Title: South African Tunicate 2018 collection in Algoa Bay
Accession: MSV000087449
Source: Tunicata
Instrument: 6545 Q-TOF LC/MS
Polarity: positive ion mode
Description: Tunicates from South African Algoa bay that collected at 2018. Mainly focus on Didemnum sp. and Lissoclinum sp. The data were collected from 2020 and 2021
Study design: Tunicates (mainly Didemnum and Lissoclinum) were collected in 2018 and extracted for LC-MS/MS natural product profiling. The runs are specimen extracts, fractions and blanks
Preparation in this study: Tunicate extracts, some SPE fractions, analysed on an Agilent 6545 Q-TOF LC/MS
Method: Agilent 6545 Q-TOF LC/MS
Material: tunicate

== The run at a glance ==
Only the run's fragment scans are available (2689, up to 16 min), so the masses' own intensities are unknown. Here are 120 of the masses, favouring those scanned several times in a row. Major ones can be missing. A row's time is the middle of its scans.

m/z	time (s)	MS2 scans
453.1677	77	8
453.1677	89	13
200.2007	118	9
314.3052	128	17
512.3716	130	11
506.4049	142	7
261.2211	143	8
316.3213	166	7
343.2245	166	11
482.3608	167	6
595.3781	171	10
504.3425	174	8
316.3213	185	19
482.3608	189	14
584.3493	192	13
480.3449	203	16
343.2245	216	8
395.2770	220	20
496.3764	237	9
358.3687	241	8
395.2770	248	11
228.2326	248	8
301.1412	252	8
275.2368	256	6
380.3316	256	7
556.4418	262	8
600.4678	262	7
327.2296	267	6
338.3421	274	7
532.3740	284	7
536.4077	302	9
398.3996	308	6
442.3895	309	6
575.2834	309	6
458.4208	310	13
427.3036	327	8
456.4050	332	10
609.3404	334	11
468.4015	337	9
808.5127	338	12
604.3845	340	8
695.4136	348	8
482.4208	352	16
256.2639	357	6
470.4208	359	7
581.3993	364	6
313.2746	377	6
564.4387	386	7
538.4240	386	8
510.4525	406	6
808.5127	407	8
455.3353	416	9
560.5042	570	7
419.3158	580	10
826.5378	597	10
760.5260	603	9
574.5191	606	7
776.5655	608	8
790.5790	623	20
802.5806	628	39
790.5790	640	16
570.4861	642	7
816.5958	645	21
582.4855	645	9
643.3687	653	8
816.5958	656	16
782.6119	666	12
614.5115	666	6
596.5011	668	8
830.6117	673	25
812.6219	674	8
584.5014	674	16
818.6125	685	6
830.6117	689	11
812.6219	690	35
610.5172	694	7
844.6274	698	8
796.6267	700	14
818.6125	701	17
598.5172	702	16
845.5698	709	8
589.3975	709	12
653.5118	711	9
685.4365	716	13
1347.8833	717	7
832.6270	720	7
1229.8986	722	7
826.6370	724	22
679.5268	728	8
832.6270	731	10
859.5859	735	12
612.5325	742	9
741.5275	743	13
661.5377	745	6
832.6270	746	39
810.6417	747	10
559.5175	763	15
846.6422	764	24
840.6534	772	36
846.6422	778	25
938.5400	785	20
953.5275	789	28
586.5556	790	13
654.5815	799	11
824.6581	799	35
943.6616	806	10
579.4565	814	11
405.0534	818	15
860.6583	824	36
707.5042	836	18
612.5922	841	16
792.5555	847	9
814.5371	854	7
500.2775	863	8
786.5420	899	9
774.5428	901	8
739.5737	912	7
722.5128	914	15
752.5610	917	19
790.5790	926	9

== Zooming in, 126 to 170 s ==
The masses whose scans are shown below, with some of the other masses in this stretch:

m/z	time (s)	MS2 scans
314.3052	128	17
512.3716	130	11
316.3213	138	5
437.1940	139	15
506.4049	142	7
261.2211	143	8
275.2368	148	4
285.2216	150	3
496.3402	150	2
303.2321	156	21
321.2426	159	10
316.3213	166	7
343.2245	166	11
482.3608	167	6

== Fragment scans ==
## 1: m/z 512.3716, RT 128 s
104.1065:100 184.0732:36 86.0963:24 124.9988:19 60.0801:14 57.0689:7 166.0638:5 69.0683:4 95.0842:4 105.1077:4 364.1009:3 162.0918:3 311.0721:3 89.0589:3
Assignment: Ion C25H55NO7P+, likely [M+H]+ of C25H54NO7P; structure open.
Ranked candidates for C25H54NO7P [M+H]+: 0.47 1-O-(2-methoxyhexadecyl)-glycerol-3-phosphocholine, CCCCCCCCCCCCCCC(COCC(O)COP(=O)([O-])OCC[N+](C)(C)C)OC; 0.53 none of these
Annotated peaks: 57.0689: C4H9+; 60.0801: C3H10N+; 86.0963: C5H12N+; 104.1065: C5H14NO+; 124.9988: C2H6O4P+

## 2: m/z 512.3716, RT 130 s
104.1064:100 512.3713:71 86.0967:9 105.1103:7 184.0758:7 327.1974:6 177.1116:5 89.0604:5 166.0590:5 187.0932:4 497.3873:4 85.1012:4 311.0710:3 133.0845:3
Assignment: Ion C25H55NO7P+, likely [M+H]+ of C25H54NO7P; structure open. A better scan would help confirm this.
Ranked candidates for C25H54NO7P [M+H]+: 0.27 1-O-(2-methoxyhexadecyl)-glycerol-3-phosphocholine, CCCCCCCCCCCCCCC(COCC(O)COP(=O)([O-])OCC[N+](C)(C)C)OC; 0.10 CCCCCCCCCCCCCCC(O)COCC(COP(=O)([O-])OCC[N+](C)(C)C)OC; 0.06 CCCCCCCCCCCCCCCC(C)(O)OCC(O)COP(=O)([O-])OCC[N+](C)(C)C; 0.05 CCCCCCCCCCCCCCCCCOCC(COP(=O)([O-])OCC[N+](C)(C)C)OO; 0.52 none of these
Annotated peaks: 86.0967: C5H12N+; 104.1064: C5H14NO+; 512.3713: C25H55NO7P+ (precursor)

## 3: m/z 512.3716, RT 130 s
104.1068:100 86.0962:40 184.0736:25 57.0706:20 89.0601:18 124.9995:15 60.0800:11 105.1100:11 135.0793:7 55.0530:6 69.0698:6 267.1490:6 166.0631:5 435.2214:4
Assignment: Ion C25H55NO7P+, likely [M+H]+ of C25H54NO7P; structure open. Class: Glycerophospholipids.
Annotated peaks: 57.0706: C4H9+; 60.0800: C3H10N+; 69.0698: C5H9+; 86.0962: C5H12N+; 104.1068: C5H14NO+; 124.9995: C2H6O4P+; 166.0631: C5H13NO3P+

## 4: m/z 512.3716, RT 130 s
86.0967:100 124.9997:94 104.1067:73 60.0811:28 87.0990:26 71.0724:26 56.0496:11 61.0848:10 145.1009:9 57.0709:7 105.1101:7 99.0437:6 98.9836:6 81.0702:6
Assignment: Ion formula C25H55NO7P+; adduct and structure open.
Annotated peaks: 56.0496: C3H6N+; 60.0811: C3H10N+; 81.0702: C6H9+; 86.0967: C5H12N+; 98.9836: H4O4P+; 99.0437: C5H7O2+; 104.1067: C5H14NO+; 124.9997: C2H6O4P+; 145.1009: C11H13+

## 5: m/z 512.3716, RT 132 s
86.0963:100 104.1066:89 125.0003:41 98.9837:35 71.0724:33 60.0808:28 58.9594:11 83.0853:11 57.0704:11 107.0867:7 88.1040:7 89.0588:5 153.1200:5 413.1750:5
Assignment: Ion C25H55NO7P+, likely [M+H]+ of C25H54NO7P; structure open.
Annotated peaks: 57.0704: C4H9+; 60.0808: C3H10N+; 83.0853: C6H11+; 86.0963: C5H12N+; 98.9837: H4O4P+; 104.1066: C5H14NO+; 125.0003: C2H6O4P+

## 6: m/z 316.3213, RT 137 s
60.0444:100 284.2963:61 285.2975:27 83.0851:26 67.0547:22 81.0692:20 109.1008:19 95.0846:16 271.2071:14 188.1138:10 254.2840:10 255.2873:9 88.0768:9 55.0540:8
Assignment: Ion C19H42NO2+, likely [M+H]+ of C19H41NO2; structure open.
Annotated peaks: 55.0540: C4H7+; 60.0444: C2H6NO+; 67.0547: C5H7+; 81.0692: C6H9+; 83.0851: C6H11+; 95.0846: C7H11+; 109.1008: C8H13+; 254.2840: C17H36N+

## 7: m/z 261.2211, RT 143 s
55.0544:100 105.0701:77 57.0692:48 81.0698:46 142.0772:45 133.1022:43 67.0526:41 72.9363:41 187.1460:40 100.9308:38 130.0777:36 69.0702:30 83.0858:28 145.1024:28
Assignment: Ion formula C18H29O+; adduct and structure open.
Annotated peaks: 55.0544: C4H7+; 57.0692: C4H9+; 69.0702: C5H9+; 81.0698: C6H9+; 83.0858: C6H11+; 105.0701: C8H9+; 130.0777: C10H10+•

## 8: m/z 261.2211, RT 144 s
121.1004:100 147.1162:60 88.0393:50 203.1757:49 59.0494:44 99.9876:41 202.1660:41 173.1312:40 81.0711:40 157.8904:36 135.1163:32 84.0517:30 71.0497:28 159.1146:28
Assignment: Ion formula C18H29O+; adduct and structure open. Much of the strong signal is not assigned to this ion.

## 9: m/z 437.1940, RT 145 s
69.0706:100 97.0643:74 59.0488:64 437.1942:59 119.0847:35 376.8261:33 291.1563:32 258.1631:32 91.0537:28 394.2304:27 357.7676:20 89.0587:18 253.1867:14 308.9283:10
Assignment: Best ion formula, uncertain: C24H30NaO6+. A better scan would help confirm this.
Ranked candidates for C24H30O6 [M+Na]+: 0.27 Eplerenone, COC(=O)C1CC2=CC(=O)CCC2(C)C23OC2CC2(C)C(CCC24CCC(=O)O4)C13; 0.03 CC(=O)Oc1c(OCC=C(C)CCC=C(C)C)c2cccc(OC(C)C)c2oc1=O; 0.03 CC(=O)Oc1c(OCC=C(C)CCC=C(C)C)c(=O)oc2c(OC(C)C)cccc12; 0.67 none of these
Annotated peaks: 59.0488: C3H7O+; 69.0706: C5H9+; 91.0537: C7H7+; 97.0643: C6H9O+; 119.0847: C9H11+; 291.1563: C15H24NaO4+; 437.1942: C24H30NaO6+ (precursor)

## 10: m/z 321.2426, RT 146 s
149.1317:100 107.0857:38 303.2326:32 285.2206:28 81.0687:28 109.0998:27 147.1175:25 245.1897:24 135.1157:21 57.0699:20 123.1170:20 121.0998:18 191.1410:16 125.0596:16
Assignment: Ion formula C20H33O3+; adduct and structure open. Class: Prenol lipids.
Annotated peaks: 57.0699: C4H9+; 107.0857: C8H11+; 123.1170: C9H15+; 125.0596: C7H9O2+; 147.1175: C11H15+; 149.1317: C11H17+; 245.1897: C17H25O+; 285.2206: C20H29O+; 303.2326: C20H31O2+

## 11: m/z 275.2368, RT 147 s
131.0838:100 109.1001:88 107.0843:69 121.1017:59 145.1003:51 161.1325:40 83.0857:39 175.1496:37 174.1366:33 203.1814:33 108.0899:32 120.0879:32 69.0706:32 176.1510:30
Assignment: Ion formula C19H31O+; adduct and structure open.

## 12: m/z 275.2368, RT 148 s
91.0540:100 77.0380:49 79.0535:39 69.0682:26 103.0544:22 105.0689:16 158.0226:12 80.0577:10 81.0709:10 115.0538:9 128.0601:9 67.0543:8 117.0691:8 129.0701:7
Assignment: Ion formula C19H31O+; adduct and structure open.
Annotated peaks: 67.0543: C5H7+; 77.0380: C6H5+; 79.0535: C6H7+; 91.0540: C7H7+; 103.0544: C8H7+; 105.0689: C8H9+; 115.0538: C9H7+; 117.0691: C9H9+; 129.0701: C10H9+

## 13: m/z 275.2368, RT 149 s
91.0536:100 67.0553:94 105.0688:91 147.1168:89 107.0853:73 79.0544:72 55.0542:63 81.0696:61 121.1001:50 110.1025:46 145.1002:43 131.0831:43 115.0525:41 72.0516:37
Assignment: Ion formula C19H31O+; adduct and structure open.
Ranked candidates for C19H30O [M+H]+: 0.05 (5alpha)-androstan-17-one, CC12CCC3C(CCC4CCCCC43C)C1CCC2=O; 0.04 CC12CCCC1C1CCC3CC(=O)CCC3(C)C1CC2; 0.91 none of these
Annotated peaks: 55.0542: C4H7+; 79.0544: C6H7+; 81.0696: C6H9+; 91.0536: C7H7+; 105.0688: C8H9+; 107.0853: C8H11+; 145.1002: C11H13+; 147.1168: C11H15+

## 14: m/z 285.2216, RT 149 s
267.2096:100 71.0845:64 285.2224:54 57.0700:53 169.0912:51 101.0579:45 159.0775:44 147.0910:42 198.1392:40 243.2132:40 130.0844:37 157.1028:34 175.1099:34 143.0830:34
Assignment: Ion formula C20H29O+; adduct and structure open. Much of the strong signal is not assigned to this ion.

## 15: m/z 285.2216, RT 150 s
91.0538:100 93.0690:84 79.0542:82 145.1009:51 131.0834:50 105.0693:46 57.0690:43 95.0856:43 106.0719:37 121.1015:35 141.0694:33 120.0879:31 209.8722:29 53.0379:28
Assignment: Ion formula C20H29O+; adduct and structure open.
Annotated peaks: 53.0379: C4H5+; 57.0690: C4H9+; 79.0542: C6H7+; 91.0538: C7H7+; 93.0690: C7H9+; 95.0856: C7H11+; 105.0693: C8H9+; 121.1015: C9H13+; 141.0694: C11H9+; 145.1009: C11H13+

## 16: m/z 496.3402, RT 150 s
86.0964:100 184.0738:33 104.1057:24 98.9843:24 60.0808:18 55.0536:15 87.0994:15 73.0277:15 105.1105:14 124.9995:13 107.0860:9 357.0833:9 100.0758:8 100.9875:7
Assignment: lysophosphatidylcholine; LPC 16:0; C24H50NO7P; [M+H]+. The spectrum gives chain length, not branching or attachment site.
Annotated peaks: 55.0536: C4H7+; 60.0808: C3H10N+; 73.0277: C3H5O2+; 86.0964: C5H12N+; 98.9843: H4O4P+; 100.0758: C5H10NO+; 107.0860: C8H11+; 124.9995: C2H6O4P+

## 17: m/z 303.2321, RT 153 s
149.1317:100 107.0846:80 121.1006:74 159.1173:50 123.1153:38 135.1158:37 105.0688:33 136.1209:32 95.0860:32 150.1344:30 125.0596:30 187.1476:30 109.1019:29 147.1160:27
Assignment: Ion formula C20H31O2+; adduct and structure open.
Annotated peaks: 95.0860: C7H11+; 107.0846: C8H11+; 109.1019: C8H13+; 121.1006: C9H13+; 125.0596: C7H9O2+; 135.1158: C10H15+; 147.1160: C11H15+; 149.1317: C11H17+; 159.1173: C12H15+; 187.1476: C14H19+

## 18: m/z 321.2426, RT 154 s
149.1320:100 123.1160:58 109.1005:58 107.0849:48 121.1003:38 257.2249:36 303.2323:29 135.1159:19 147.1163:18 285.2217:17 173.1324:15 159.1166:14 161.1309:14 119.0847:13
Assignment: Ion C20H33O3+, likely [M+H]+ of C20H32O3; structure open. Class: Prenol lipids.
Annotated peaks: 107.0849: C8H11+; 109.1005: C8H13+; 119.0847: C9H11+; 121.1003: C9H13+; 123.1160: C9H15+; 135.1159: C10H15+; 147.1163: C11H15+; 149.1320: C11H17+; 159.1166: C12H15+; 173.1324: C13H17+; 257.2249: C19H29+; 285.2217: C20H29O+; 303.2323: C20H31O2+

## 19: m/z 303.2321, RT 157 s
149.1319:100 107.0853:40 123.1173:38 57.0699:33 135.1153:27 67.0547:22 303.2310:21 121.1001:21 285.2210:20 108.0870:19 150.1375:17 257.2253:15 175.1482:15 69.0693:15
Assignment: Ion formula C20H31O2+; adduct and structure open.
Annotated peaks: 57.0699: C4H9+; 67.0547: C5H7+; 69.0693: C5H9+; 107.0853: C8H11+; 121.1001: C9H13+; 123.1173: C9H15+; 149.1319: C11H17+; 175.1482: C13H19+; 257.2253: C19H29+; 285.2210: C20H29O+; 303.2310: C20H31O2+ (precursor)

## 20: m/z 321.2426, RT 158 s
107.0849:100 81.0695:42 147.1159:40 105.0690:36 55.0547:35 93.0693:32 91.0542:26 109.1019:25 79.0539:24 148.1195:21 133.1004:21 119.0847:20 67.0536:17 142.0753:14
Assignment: Ion C20H33O3+, likely [M+H]+ of C20H32O3; structure open.
Annotated peaks: 55.0547: C4H7+; 67.0536: C5H7+; 79.0539: C6H7+; 81.0695: C6H9+; 91.0542: C7H7+; 93.0693: C7H9+; 105.0690: C8H9+; 107.0849: C8H11+; 109.1019: C8H13+; 119.0847: C9H11+; 133.1004: C10H13+; 147.1159: C11H15+

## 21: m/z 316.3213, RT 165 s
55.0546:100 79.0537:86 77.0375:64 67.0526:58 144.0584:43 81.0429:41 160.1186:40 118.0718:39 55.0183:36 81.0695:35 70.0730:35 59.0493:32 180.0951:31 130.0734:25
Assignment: Best ion formula, uncertain: C19H42NO2+. Much of the strong signal is not assigned to this ion.

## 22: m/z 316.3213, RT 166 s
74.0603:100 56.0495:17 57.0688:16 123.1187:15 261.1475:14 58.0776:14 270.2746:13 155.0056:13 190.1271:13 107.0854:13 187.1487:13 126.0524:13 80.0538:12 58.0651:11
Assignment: Best ion formula, uncertain: C19H42NO2+.
Annotated peaks: 56.0495: C3H6N+; 58.0651: C3H8N+; 74.0603: C3H8NO+; 107.0854: C8H11+

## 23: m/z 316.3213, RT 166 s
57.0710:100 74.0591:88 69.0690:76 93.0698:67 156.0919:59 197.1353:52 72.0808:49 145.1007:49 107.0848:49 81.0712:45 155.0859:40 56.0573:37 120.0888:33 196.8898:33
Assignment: Best ion formula, uncertain: C19H42NO2+. A better scan would help confirm this.

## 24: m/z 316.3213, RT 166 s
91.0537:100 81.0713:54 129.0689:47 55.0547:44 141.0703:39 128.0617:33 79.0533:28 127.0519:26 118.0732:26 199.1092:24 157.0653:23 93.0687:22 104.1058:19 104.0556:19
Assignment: Best ion formula, uncertain: C19H42NO2+.

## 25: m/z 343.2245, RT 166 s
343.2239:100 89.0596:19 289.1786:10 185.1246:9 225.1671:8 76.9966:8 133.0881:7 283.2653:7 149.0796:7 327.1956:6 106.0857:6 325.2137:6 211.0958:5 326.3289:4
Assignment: Ion formula C20H32NaO3+; adduct and structure open. A better scan would help confirm this.

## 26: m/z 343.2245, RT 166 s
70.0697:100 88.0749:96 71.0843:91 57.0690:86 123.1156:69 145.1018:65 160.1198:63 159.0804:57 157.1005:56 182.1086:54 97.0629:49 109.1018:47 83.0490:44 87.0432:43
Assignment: Low-mass fragments fit 157.1005 C12H13+, 145.1018 C11H13+, 109.1018 C8H13+, 88.0749 C4H10NO+, 87.0432 C4H7O2+, 57.0690 C4H9+.

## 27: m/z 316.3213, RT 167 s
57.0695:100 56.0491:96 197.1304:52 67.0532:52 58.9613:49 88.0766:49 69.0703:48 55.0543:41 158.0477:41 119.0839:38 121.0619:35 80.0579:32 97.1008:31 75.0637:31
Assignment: Best ion formula, uncertain: C19H42NO2+. Much of the strong signal is not assigned to this ion.

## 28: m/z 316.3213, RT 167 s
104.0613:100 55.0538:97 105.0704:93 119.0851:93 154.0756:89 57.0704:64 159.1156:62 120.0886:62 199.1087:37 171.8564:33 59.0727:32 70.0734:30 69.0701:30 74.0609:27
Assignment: Best ion formula, uncertain: C19H42NO2+.

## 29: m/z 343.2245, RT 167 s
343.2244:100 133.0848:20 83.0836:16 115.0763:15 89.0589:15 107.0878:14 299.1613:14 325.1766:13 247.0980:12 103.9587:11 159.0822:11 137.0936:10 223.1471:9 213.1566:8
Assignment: Best ion formula, uncertain: C20H32NaO3+. A better scan would help confirm this.

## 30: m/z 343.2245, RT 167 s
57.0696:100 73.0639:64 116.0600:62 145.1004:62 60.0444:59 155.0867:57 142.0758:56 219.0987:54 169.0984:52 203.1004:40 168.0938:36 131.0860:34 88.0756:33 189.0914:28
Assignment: Best ion formula, uncertain: C20H32NaO3+.
Annotated peaks: 57.0696: C4H9+; 73.0639: C4H9O+; 131.0860: C10H11+; 145.1004: C11H13+; 168.0938: C13H12+•; 189.0914: C12H13O2+; 219.0987: C11H16NaO3+

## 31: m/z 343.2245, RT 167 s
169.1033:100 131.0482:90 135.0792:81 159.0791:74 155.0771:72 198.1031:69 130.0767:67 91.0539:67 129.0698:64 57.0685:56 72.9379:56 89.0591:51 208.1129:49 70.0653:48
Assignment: Low-mass fragments fit 129.0698 C10H9+, 91.0539 C7H7+, 89.0591 C4H9O2+, 70.0653 C4H8N+. Often a marker: 91.0539 (benzyl or tropylium), 89.0591 (polyethylene glycol unit), 70.0653 (proline immonium); isomers are possible.

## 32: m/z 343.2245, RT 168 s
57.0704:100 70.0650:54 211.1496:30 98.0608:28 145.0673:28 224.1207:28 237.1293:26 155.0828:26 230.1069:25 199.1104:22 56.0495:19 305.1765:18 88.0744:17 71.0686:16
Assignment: Low-mass fragments fit 98.0608 C5H8NO+, 70.0650 C4H8N+, 57.0704 C4H9+, 56.0495 C3H6N+. Often a marker: 70.0650 (proline immonium); isomers are possible.

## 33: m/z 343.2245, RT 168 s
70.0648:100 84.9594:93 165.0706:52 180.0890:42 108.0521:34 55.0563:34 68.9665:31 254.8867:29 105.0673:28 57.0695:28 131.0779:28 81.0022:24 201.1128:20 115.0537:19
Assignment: Low-mass fragments fit 115.0537 C9H7+, 70.0648 C4H8N+, 57.0695 C4H9+. Often a marker: 70.0648 (proline immonium); isomers are possible.

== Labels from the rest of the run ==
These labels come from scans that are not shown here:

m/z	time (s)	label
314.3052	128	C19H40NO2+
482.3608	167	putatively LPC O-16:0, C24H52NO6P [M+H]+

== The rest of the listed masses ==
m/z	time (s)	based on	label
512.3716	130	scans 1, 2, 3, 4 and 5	probably C25H54NO7P [M+H]+
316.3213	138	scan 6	probably C19H41NO2 [M+H]+
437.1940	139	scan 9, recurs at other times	tentatively C24H30NaO6+ (perhaps background, or a peak's tail)
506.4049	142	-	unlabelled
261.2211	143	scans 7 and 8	C18H29O+
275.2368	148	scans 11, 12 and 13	probably C19H31O+
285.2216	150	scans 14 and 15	probably C20H29O+ (the spectrum may be mixed)
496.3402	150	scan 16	LPC 16:0, C24H50NO7P [M+H]+
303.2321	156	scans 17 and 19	C20H31O2+
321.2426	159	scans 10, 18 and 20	probably C20H32O3 [M+H]+
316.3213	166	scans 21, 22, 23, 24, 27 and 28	tentatively C19H42NO2+ (the spectrum may be mixed)
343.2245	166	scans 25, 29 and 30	probably C20H32NaO3+